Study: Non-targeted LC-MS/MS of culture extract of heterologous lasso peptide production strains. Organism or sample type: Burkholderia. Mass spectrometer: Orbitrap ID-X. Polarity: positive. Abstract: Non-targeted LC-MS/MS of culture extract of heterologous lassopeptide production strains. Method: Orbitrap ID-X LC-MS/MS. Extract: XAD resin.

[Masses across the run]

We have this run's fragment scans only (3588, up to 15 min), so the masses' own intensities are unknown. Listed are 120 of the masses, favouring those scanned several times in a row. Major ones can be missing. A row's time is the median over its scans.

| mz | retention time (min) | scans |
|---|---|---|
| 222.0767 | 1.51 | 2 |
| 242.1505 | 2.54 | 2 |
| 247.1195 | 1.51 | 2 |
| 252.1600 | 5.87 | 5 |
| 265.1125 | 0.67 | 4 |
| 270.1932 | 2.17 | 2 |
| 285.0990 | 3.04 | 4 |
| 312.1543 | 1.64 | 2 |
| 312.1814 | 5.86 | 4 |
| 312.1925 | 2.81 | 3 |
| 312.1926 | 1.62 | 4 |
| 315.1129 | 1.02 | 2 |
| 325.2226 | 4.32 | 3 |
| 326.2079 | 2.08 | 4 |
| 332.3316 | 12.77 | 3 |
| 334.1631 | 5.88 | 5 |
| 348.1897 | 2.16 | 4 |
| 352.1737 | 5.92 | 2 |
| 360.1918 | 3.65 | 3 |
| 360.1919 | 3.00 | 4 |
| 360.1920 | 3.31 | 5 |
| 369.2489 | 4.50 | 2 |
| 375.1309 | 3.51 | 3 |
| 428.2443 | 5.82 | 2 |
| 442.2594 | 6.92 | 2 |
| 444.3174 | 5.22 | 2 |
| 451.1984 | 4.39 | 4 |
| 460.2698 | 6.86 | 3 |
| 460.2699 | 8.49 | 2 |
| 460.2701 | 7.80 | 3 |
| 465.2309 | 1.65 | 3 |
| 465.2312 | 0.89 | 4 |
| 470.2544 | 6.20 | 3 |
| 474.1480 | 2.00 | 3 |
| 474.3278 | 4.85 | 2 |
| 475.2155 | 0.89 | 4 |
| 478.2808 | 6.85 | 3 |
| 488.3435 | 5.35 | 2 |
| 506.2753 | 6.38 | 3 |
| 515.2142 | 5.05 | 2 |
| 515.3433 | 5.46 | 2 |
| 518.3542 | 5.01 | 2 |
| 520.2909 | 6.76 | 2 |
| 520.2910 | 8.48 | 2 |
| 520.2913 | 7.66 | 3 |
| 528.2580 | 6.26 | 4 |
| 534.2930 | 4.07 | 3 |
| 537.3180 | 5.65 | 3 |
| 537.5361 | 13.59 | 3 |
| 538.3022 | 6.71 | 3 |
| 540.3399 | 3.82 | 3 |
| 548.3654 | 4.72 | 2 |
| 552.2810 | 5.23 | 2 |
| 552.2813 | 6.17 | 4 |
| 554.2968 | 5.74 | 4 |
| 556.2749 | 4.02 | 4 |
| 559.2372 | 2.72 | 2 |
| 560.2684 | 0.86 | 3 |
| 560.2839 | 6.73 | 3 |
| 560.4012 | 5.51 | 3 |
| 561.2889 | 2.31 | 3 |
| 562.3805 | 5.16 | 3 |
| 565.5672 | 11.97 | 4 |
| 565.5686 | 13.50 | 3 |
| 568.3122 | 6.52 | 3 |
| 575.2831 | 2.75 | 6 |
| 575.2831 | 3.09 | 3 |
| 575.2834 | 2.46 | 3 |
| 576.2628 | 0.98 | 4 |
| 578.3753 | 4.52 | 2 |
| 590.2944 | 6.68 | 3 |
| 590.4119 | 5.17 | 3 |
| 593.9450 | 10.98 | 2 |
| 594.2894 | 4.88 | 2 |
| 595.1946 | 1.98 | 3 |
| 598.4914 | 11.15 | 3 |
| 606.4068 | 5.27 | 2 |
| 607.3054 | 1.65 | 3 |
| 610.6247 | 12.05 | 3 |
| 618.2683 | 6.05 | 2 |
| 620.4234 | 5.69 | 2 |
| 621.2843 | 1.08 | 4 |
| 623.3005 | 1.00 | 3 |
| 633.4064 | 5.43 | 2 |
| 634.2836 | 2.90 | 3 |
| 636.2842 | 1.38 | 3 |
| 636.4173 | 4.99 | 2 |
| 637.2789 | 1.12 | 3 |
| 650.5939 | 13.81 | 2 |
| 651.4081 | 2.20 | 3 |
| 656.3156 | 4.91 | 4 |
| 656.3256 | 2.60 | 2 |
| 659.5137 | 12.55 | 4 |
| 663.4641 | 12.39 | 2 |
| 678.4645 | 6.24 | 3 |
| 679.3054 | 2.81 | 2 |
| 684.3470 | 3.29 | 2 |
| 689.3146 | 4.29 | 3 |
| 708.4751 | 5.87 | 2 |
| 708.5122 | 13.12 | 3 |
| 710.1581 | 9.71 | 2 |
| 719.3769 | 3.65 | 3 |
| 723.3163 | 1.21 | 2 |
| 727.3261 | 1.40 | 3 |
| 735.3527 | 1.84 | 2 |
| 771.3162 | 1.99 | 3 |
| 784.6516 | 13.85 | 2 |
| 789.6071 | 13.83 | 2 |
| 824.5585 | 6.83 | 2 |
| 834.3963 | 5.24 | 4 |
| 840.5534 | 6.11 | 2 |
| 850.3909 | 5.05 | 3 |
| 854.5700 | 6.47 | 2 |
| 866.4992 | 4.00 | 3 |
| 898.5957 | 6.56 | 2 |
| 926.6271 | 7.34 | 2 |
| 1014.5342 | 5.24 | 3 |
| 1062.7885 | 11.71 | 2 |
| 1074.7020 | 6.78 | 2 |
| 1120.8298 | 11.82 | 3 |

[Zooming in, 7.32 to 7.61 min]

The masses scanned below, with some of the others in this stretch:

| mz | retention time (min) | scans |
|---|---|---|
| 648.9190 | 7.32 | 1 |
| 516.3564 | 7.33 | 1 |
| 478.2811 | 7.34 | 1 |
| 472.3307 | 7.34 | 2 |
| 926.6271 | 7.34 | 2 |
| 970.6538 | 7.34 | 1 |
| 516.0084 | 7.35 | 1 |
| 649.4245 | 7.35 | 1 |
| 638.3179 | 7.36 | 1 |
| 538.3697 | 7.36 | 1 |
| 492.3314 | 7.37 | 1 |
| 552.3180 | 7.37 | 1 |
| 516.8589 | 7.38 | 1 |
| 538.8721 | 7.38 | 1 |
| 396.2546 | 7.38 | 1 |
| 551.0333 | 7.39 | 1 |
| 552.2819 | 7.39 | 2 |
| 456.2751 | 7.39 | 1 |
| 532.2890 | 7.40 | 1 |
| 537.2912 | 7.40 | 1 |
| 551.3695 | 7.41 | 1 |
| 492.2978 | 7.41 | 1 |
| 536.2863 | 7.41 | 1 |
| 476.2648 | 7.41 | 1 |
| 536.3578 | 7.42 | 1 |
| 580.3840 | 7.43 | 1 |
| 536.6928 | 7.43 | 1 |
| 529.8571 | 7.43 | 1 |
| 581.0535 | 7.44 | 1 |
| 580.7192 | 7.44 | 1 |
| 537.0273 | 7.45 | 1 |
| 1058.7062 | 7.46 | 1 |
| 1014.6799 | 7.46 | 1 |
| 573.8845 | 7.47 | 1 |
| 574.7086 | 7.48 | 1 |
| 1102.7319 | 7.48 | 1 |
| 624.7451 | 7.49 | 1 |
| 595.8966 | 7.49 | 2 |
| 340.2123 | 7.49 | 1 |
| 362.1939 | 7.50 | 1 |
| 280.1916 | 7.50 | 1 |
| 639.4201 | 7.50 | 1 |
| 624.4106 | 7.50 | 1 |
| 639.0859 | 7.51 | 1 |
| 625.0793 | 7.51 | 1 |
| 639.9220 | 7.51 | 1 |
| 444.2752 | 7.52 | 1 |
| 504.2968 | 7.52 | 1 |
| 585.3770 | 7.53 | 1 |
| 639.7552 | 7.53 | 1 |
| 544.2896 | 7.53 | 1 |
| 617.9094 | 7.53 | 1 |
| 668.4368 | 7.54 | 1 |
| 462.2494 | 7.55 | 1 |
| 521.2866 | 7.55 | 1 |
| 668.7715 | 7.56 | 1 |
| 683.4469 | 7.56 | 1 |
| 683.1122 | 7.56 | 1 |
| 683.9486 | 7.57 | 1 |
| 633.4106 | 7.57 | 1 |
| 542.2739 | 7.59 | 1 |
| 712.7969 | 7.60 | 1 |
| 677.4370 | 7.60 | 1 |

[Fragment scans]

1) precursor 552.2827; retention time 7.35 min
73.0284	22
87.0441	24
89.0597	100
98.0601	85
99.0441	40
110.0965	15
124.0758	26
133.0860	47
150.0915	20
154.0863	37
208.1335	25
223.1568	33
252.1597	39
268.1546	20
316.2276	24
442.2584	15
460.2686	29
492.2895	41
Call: Likely formula C28H41NO10 ([M+H]+, ion C28H42NO10+).
Assigned peaks: 73.0284 C3H5O2+; 87.0441 C4H7O2+; 89.0597 C4H9O2+; 98.0601 C5H8NO+; 99.0441 C5H7O2+; 110.0965 C7H12N+; 124.0758 C7H10NO+; 150.0915 C9H12NO+; 154.0863 C8H12NO2+; 208.1335 C12H18NO2+; 223.1568 C13H21NO2+•; 252.1597 C14H22NO3+; 268.1546 C14H22NO4+; 316.2276 C20H30NO2+; 442.2584 C26H36NO5+; 460.2686 C26H38NO6+ loss of C2H4O4

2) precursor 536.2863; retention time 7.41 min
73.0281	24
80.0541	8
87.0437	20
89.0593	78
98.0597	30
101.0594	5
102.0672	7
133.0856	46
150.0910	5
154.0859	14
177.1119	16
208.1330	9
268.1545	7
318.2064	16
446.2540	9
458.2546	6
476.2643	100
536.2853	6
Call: Composition C28H42NO9+; not identified further.
Assigned peaks: 73.0281 C3H5O2+; 87.0437 C4H7O2+; 89.0593 C4H9O2+; 98.0597 C5H8NO+; 101.0594 C5H9O2+; 150.0910 C9H12NO+; 154.0859 C8H12NO2+; 177.1119 C8H17O4+; 208.1330 C12H18NO2+; 268.1545 C14H22NO4+; 318.2064 C19H28NO3+; 446.2540 C25H36NO6+ loss of C3H6O3; 458.2546 C26H36NO6+ loss of C2H6O3; 476.2643 C26H38NO7+ loss of C2H4O2; 536.2853 C28H42NO9+ precursor

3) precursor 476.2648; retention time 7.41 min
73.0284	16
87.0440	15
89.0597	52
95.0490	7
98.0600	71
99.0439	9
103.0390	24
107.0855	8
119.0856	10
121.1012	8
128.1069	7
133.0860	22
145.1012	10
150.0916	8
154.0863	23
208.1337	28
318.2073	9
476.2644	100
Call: Composition C26H38NO7+; not identified further.
Assigned peaks: 73.0284 C3H5O2+; 87.0440 C4H7O2+; 95.0490 C6H7O+; 98.0600 C5H8NO+; 99.0439 C5H7O2+; 103.0390 C4H7O3+; 107.0855 C8H11+; 119.0856 C9H11+; 121.1012 C9H13+; 128.1069 C7H14NO+; 145.1012 C11H13+; 150.0916 C9H12NO+; 154.0863 C8H12NO2+; 208.1337 C12H18NO2+; 318.2073 C19H28NO3+; 476.2644 C26H38NO7+ precursor

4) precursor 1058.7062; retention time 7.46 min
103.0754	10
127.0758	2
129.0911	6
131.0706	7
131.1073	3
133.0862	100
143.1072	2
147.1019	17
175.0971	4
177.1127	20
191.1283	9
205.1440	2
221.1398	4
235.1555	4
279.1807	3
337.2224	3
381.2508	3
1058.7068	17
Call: Best ion formula, uncertain: C49H104NO22+.
Assigned peaks: 103.0754 C5H11O2+; 129.0911 C7H13O2+; 131.0706 C6H11O3+; 147.1019 C7H15O3+; 177.1127 C8H17O4+; 191.1283 C9H19O4+; 1058.7068 C49H104NO22+ precursor

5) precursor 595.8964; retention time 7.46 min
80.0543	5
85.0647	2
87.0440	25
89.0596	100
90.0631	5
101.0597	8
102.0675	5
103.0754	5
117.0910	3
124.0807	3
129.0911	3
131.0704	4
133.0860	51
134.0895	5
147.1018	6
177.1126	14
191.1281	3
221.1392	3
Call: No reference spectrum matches. No confident formula. Small ions: 147.1018 C7H15O3+, 103.0754 C5H11O2+, 101.0597 C5H9O2+, 89.0596 C4H9O2+, 87.0440 C4H7O2+. Commonly read as 89.0596 (polyethylene glycol unit), though other structures fit.

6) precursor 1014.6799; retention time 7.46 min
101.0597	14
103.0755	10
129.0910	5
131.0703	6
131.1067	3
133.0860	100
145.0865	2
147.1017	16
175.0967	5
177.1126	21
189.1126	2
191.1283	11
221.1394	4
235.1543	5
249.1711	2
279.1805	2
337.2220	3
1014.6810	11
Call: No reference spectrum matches. No confident formula. Small ions: 147.1017 C7H15O3+, 131.0703 C6H11O3+, 129.0910 C7H13O2+, 103.0755 C5H11O2+, 101.0597 C5H9O2+.

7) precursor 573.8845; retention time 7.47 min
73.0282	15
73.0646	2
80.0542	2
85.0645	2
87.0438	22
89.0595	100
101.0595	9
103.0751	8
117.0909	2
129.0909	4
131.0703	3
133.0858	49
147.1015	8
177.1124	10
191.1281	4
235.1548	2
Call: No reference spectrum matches. No confident formula. Small ions: 147.1015 C7H15O3+, 103.0751 C5H11O2+, 101.0595 C5H9O2+, 89.0595 C4H9O2+, 87.0438 C4H7O2+, 73.0282 C3H5O2+. Commonly read as 89.0595 (polyethylene glycol unit), though other structures fit.

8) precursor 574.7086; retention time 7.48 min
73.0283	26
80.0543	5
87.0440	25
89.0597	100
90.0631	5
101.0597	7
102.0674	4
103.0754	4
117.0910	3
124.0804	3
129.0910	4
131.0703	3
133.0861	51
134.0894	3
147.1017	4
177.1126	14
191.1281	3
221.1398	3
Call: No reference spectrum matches. No confident formula. Small ions: 101.0597 C5H9O2+, 89.0597 C4H9O2+, 87.0440 C4H7O2+, 73.0283 C3H5O2+. Commonly read as 89.0597 (polyethylene glycol unit), though other structures fit.

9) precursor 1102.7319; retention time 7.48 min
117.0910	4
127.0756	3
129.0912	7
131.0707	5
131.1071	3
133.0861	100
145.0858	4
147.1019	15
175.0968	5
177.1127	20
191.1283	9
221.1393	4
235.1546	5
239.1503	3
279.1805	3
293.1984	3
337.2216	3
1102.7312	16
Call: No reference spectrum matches. No confident formula. Small ions: 147.1019 C7H15O3+, 131.0707 C6H11O3+, 129.0912 C7H13O2+.

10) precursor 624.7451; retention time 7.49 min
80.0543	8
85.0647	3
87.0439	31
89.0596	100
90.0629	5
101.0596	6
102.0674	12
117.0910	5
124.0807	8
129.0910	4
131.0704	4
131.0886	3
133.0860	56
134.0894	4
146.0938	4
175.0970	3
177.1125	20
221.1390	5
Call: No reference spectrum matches. No confident formula. Small ions: 101.0596 C5H9O2+, 89.0596 C4H9O2+, 87.0439 C4H7O2+. Commonly read as 89.0596 (polyethylene glycol unit), though other structures fit.

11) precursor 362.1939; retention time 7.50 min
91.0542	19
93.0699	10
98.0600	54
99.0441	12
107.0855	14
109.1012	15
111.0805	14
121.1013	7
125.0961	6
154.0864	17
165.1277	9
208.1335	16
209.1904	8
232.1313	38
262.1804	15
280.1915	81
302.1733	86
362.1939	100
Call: Likely formula C18H29NO5 ([M+Na]+, ion C18H29NNaO5+). This ion alone may not settle the call.
Assigned peaks: 91.0542 C7H7+; 93.0699 C7H9+; 98.0600 C5H8NO+; 99.0441 C5H7O2+; 107.0855 C8H11+; 109.1012 C8H13+; 111.0805 C7H11O+; 121.1013 C9H13+; 125.0961 C8H13O+; 154.0864 C8H12NO2+; 165.1277 C11H17O+; 208.1335 C12H18NO2+; 209.1904 C14H25O+; 232.1313 C12H19NNaO2+; 262.1804 C16H24NO2+; 280.1915 C16H26NO3+ loss of C2H3NaO2; 302.1733 C16H25NNaO3+ loss of C2H4O2; 362.1939 C18H29NNaO5+ precursor

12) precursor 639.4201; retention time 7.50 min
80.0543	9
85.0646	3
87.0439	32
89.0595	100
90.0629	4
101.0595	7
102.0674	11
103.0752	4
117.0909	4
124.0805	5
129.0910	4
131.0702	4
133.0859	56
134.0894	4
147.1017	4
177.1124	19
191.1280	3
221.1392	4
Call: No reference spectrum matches. No confident formula. Small ions: 101.0595 C5H9O2+, 89.0595 C4H9O2+, 87.0439 C4H7O2+. Commonly read as 89.0595 (polyethylene glycol unit), though other structures fit.

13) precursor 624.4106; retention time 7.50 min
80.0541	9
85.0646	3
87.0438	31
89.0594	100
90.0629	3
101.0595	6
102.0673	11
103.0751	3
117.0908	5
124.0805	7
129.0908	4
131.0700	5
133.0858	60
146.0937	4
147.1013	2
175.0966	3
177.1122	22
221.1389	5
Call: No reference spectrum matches. Ranked ion formulas (unconfirmed): C34H58NO9+ 0.30. Small ions: 101.0595 C5H9O2+, 89.0594 C4H9O2+, 87.0438 C4H7O2+. Commonly read as 89.0594 (polyethylene glycol unit), though other structures fit.

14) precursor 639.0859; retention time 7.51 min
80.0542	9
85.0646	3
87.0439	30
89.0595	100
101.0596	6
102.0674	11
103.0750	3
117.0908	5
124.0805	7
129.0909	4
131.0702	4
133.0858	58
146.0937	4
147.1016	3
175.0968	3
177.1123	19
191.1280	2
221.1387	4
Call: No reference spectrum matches. Ranked ion formulas (unconfirmed): C26H23O19+ 0.37. Small ions: 101.0596 C5H9O2+, 89.0595 C4H9O2+, 87.0439 C4H7O2+. Commonly read as 89.0595 (polyethylene glycol unit), though other structures fit.

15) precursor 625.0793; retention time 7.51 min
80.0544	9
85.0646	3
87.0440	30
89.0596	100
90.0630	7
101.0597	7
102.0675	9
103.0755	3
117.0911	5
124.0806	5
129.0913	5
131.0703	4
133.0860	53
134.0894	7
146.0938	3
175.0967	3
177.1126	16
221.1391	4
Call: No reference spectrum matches. Ranked ion formulas (unconfirmed): C24H21N2O18+ 0.16; C27H22NaO16+ 0.09. Small ions: 101.0597 C5H9O2+, 89.0596 C4H9O2+, 87.0440 C4H7O2+. Commonly read as 89.0596 (polyethylene glycol unit), though other structures fit.

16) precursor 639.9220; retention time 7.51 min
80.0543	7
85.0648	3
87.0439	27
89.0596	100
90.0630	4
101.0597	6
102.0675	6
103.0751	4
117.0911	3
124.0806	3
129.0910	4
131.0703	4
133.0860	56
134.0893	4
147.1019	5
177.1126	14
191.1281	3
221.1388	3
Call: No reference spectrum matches. No confident formula. Small ions: 147.1019 C7H15O3+, 101.0597 C5H9O2+, 89.0596 C4H9O2+, 87.0439 C4H7O2+. Commonly read as 89.0596 (polyethylene glycol unit), though other structures fit.

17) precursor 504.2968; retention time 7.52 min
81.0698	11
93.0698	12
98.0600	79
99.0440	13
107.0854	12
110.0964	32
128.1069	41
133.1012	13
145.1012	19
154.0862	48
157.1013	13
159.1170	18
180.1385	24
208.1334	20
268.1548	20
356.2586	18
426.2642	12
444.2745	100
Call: Likely formula C28H41NO7 ([M+H]+, ion C28H42NO7+).
Assigned peaks: 81.0698 C6H9+; 93.0698 C7H9+; 98.0600 C5H8NO+; 99.0440 C5H7O2+; 107.0854 C8H11+; 110.0964 C7H12N+; 128.1069 C7H14NO+; 145.1012 C11H13+; 154.0862 C8H12NO2+; 157.1013 C12H13+; 159.1170 C12H15+; 180.1385 C11H18NO+; 208.1334 C12H18NO2+; 268.1548 C14H22NO4+; 356.2586 C23H34NO2+; 426.2642 C26H36NO4+ loss of C2H6O3; 444.2745 C26H38NO5+ loss of C2H4O2
Chance of each structure: CC(=O)OC(C)C=CC(=O)NC1CC(C)C(CC=C(C)C=CC2OC3(CC3)CC3(CO3)C2O)OC1C as [M+H]+, p=18%; Spliceostatin B, C=C1CC(C=CC(C)=CCC2OC(C)C(NC(=O)C=CC(C)OC(C)=O)CC2C)OC(CC(=O)O)C1 as [M+H]+, p=9%; COC1(C)CC2(CO2)C(O)C(C=CC(C)=CCC2OC(C)C(NC(=O)C=CC(C)OC(C)=O)CC2C)O1 as [M+H-H2O]+, p=3%; not listed, p=70%

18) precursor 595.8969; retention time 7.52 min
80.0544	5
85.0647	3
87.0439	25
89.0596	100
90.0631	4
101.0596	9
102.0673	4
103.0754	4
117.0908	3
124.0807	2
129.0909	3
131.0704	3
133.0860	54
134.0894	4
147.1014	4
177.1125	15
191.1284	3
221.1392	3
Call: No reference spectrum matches. No confident formula. Small ions: 101.0596 C5H9O2+, 89.0596 C4H9O2+, 87.0439 C4H7O2+. Commonly read as 89.0596 (polyethylene glycol unit), though other structures fit.

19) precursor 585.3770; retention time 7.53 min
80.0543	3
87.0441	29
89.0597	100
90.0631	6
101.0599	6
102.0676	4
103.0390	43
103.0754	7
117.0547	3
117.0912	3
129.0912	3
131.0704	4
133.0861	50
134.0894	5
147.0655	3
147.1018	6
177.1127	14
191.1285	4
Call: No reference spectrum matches. Ranked ion formulas (unconfirmed): C28H58O10P+ 0.50; C30H53N2O9+ 0.11. The first would be C28H57O10P as [M+H]+. Under C28H58O10P+: assigned product ions: 177.1127 C8H17O4+, 147.1018 C7H15O3+, 131.0704 C6H11O3+, 103.0754 C5H11O2+, 103.0390 C4H7O3+, 101.0599 C5H9O2+, 89.0597 C4H9O2+, 87.0441 C4H7O2+.

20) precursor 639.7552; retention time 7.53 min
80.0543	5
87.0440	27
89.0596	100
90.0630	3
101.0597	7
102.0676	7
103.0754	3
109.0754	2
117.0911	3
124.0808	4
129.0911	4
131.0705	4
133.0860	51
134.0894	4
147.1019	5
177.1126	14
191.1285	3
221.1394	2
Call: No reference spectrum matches. No confident formula. Small ions: 101.0597 C5H9O2+, 89.0596 C4H9O2+, 87.0440 C4H7O2+. Commonly read as 89.0596 (polyethylene glycol unit), though other structures fit.

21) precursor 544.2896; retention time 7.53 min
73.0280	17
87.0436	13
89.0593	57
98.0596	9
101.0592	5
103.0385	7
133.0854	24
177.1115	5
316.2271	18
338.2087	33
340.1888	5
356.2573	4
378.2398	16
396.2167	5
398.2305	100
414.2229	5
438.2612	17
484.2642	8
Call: Likely formula C28H43NO8 ([M+Na]+, ion C28H43NNaO8+). This scan alone may not settle the call.
Assigned peaks: 73.0280 C3H5O2+; 87.0436 C4H7O2+; 98.0596 C5H8NO+; 101.0592 C5H9O2+; 103.0385 C4H7O3+; 316.2271 C20H30NO2+; 338.2087 C20H29NNaO2+; 340.1888 C19H27NNaO3+; 378.2398 C23H33NNaO2+; 398.2305 C22H33NNaO4+; 438.2612 C25H37NNaO4+

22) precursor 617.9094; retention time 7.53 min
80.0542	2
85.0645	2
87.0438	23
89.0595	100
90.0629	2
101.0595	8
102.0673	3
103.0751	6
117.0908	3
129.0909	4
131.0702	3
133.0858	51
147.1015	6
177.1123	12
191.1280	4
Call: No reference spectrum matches. No confident formula. Small ions: 147.1015 C7H15O3+, 103.0751 C5H11O2+, 101.0595 C5H9O2+, 89.0595 C4H9O2+, 87.0438 C4H7O2+. Commonly read as 89.0595 (polyethylene glycol unit), though other structures fit.

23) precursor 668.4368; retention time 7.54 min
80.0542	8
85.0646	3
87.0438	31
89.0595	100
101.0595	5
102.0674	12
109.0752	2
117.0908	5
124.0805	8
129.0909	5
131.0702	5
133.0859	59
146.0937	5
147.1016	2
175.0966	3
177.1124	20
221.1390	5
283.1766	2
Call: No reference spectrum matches. Ranked ion formulas (unconfirmed): C36H62NO10+ 0.33. Small ions: 129.0909 C7H13O2+, 117.0908 C6H13O2+, 101.0595 C5H9O2+, 89.0595 C4H9O2+, 87.0438 C4H7O2+. Commonly read as 89.0595 (polyethylene glycol unit), though other structures fit.

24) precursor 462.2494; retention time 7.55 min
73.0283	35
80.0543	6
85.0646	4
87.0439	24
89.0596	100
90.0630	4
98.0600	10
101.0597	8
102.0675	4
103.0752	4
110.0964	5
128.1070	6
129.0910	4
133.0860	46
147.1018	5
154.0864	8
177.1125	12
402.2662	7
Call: Composition C25H36NO7+; not identified further. This scan alone may not settle the call.
Assigned peaks: 73.0283 C3H5O2+; 87.0439 C4H7O2+; 98.0600 C5H8NO+; 101.0597 C5H9O2+; 103.0752 C5H11O2+; 110.0964 C7H12N+; 128.1070 C7H14NO+; 129.0910 C7H13O2+; 147.1018 C7H15O3+; 154.0864 C8H12NO2+

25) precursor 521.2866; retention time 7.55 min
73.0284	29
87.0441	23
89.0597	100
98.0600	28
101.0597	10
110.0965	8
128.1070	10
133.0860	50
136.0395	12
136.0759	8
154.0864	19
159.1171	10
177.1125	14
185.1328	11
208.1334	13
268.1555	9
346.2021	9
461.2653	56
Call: Best ion formula, uncertain: C27H41N2O8+.
Assigned peaks: 73.0284 C3H5O2+; 87.0441 C4H7O2+; 98.0600 C5H8NO+; 101.0597 C5H9O2+; 110.0965 C7H12N+; 128.1070 C7H14NO+; 136.0395 C7H6NO2+; 136.0759 C8H10NO+; 154.0864 C8H12NO2+; 159.1171 C12H15+; 185.1328 C14H17+; 208.1334 C12H18NO2+; 346.2021 C20H28NO4+; 461.2653 C25H37N2O6+ loss of C2H4O2

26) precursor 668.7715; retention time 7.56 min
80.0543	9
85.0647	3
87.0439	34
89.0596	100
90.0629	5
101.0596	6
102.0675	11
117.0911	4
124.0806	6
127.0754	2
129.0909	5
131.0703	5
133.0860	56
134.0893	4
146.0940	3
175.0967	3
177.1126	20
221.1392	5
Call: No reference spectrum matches. No confident formula. Small ions: 131.0703 C6H11O3+, 101.0596 C5H9O2+, 89.0596 C4H9O2+, 87.0439 C4H7O2+. Commonly read as 89.0596 (polyethylene glycol unit), though other structures fit.

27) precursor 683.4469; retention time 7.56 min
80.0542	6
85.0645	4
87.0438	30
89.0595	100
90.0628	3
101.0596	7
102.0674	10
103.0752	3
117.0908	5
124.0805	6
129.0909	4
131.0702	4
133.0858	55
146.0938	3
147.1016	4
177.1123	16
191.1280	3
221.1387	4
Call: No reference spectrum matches. No confident formula. Small ions: 101.0596 C5H9O2+, 89.0595 C4H9O2+, 87.0438 C4H7O2+. Commonly read as 89.0595 (polyethylene glycol unit), though other structures fit.

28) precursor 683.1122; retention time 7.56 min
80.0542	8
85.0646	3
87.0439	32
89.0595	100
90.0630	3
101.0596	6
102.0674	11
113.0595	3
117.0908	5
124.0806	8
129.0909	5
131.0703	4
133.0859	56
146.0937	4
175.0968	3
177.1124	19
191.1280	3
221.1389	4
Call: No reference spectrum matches. Ranked ion formulas (unconfirmed): C28H27O20+ 0.56. The first would be C28H26O20 as [M+H]+. Under C28H27O20+: fragment formulas: 177.1124 C8H17O4+, 131.0703 C6H11O3+, 129.0909 C7H13O2+, 117.0908 C6H13O2+, 101.0596 C5H9O2+, 89.0595 C4H9O2+, 87.0439 C4H7O2+.

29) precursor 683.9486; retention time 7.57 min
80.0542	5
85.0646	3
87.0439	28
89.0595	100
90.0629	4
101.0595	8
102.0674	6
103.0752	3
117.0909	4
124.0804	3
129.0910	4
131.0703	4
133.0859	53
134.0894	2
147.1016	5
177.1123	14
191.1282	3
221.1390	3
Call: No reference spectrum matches. No confident formula. Small ions: 101.0595 C5H9O2+, 89.0595 C4H9O2+, 87.0439 C4H7O2+. Commonly read as 89.0595 (polyethylene glycol unit), though other structures fit.

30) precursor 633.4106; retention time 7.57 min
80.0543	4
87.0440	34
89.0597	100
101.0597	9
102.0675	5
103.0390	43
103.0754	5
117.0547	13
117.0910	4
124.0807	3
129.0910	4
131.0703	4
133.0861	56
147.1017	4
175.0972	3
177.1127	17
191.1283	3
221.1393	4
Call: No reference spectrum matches. No confident formula. Small ions: 117.0547 C5H9O3+, 103.0390 C4H7O3+, 101.0597 C5H9O2+, 89.0597 C4H9O2+, 87.0440 C4H7O2+. Commonly read as 89.0597 (polyethylene glycol unit), though other structures fit.

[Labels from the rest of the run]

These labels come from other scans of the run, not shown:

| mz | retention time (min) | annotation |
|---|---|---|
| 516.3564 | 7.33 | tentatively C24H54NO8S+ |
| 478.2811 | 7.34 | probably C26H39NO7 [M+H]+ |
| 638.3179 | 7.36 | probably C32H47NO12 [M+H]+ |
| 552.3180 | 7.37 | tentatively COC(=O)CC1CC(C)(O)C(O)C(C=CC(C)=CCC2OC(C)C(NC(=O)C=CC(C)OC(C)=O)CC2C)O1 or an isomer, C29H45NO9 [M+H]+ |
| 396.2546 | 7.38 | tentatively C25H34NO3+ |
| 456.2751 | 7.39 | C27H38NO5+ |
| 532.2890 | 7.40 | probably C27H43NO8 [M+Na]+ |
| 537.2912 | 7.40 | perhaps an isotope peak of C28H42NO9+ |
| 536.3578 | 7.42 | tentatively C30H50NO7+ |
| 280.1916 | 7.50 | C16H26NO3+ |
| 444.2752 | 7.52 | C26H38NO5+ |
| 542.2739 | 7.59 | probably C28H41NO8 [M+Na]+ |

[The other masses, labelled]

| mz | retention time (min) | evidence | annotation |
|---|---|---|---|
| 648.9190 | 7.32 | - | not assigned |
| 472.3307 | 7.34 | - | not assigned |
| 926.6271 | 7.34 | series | probably a PEG-type polymer or detergent, one of a series 44.026 Da apart in neutral mass |
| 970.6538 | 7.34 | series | probably a PEG-type polymer or detergent, one of a series 44.026 Da apart in neutral mass |
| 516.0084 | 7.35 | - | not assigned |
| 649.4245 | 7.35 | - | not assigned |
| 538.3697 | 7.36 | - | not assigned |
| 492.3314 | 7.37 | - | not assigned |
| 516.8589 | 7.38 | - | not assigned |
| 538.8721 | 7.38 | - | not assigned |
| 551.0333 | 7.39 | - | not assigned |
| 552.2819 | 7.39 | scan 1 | probably C28H41NO10 [M+H]+ |
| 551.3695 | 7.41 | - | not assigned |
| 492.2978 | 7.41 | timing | probably [M+H-H2O]+ of the molecule that gives 532.2890 (C27H43NO8) |
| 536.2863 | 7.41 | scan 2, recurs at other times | C28H42NO9+ (perhaps background, or a peak's tail) |
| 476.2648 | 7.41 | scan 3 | C26H38NO7+ |
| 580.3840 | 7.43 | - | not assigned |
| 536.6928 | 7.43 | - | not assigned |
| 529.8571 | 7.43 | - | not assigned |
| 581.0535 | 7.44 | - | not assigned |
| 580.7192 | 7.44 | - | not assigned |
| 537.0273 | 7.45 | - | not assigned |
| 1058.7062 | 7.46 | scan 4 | tentatively C49H104NO22+, in a PEG-type series, so probably a contaminant |
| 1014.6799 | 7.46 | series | probably a PEG-type polymer or detergent, one of a series 44.026 Da apart in neutral mass |
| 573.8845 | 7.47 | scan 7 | not assigned |
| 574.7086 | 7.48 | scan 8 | not assigned |
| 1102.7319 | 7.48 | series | probably a PEG-type polymer or detergent, one of a series 44.026 Da apart in neutral mass |
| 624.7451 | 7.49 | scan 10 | not assigned |
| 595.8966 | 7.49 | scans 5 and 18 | not assigned |
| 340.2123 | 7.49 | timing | probably [M+H]+ of the molecule that gives 362.1939 (C18H29NO5) |
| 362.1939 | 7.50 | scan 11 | probably C18H29NO5 [M+Na]+ |
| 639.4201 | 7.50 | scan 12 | not assigned |
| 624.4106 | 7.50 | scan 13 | not assigned |
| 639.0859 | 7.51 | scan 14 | not assigned |
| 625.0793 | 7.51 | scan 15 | not assigned |
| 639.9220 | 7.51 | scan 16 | not assigned |
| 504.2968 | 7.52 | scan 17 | probably C28H41NO7 [M+H]+ |
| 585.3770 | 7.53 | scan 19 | not assigned |
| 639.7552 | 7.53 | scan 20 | not assigned |
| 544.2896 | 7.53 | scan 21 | probably C28H43NO8 [M+Na]+ |
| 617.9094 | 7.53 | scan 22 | not assigned |
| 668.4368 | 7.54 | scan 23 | not assigned |
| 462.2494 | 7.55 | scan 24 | probably C25H36NO7+ |
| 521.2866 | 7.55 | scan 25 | tentatively C27H41N2O8+ |
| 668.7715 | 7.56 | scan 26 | not assigned |
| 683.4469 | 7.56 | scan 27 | not assigned |
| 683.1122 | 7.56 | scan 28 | not assigned |
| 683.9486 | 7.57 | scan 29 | not assigned |
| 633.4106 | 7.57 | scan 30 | not assigned |
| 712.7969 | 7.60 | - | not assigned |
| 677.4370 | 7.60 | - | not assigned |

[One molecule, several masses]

- At 7.40 min, 2 masses probably come from one molecule, C27H43NO8: 532.2890 [M+Na]+ and 492.2978 [M+H-H2O]+.
- At 7.50 min, 2 masses probably come from one molecule, C18H29NO5: 362.1939 [M+Na]+ and 340.2123 [M+H]+.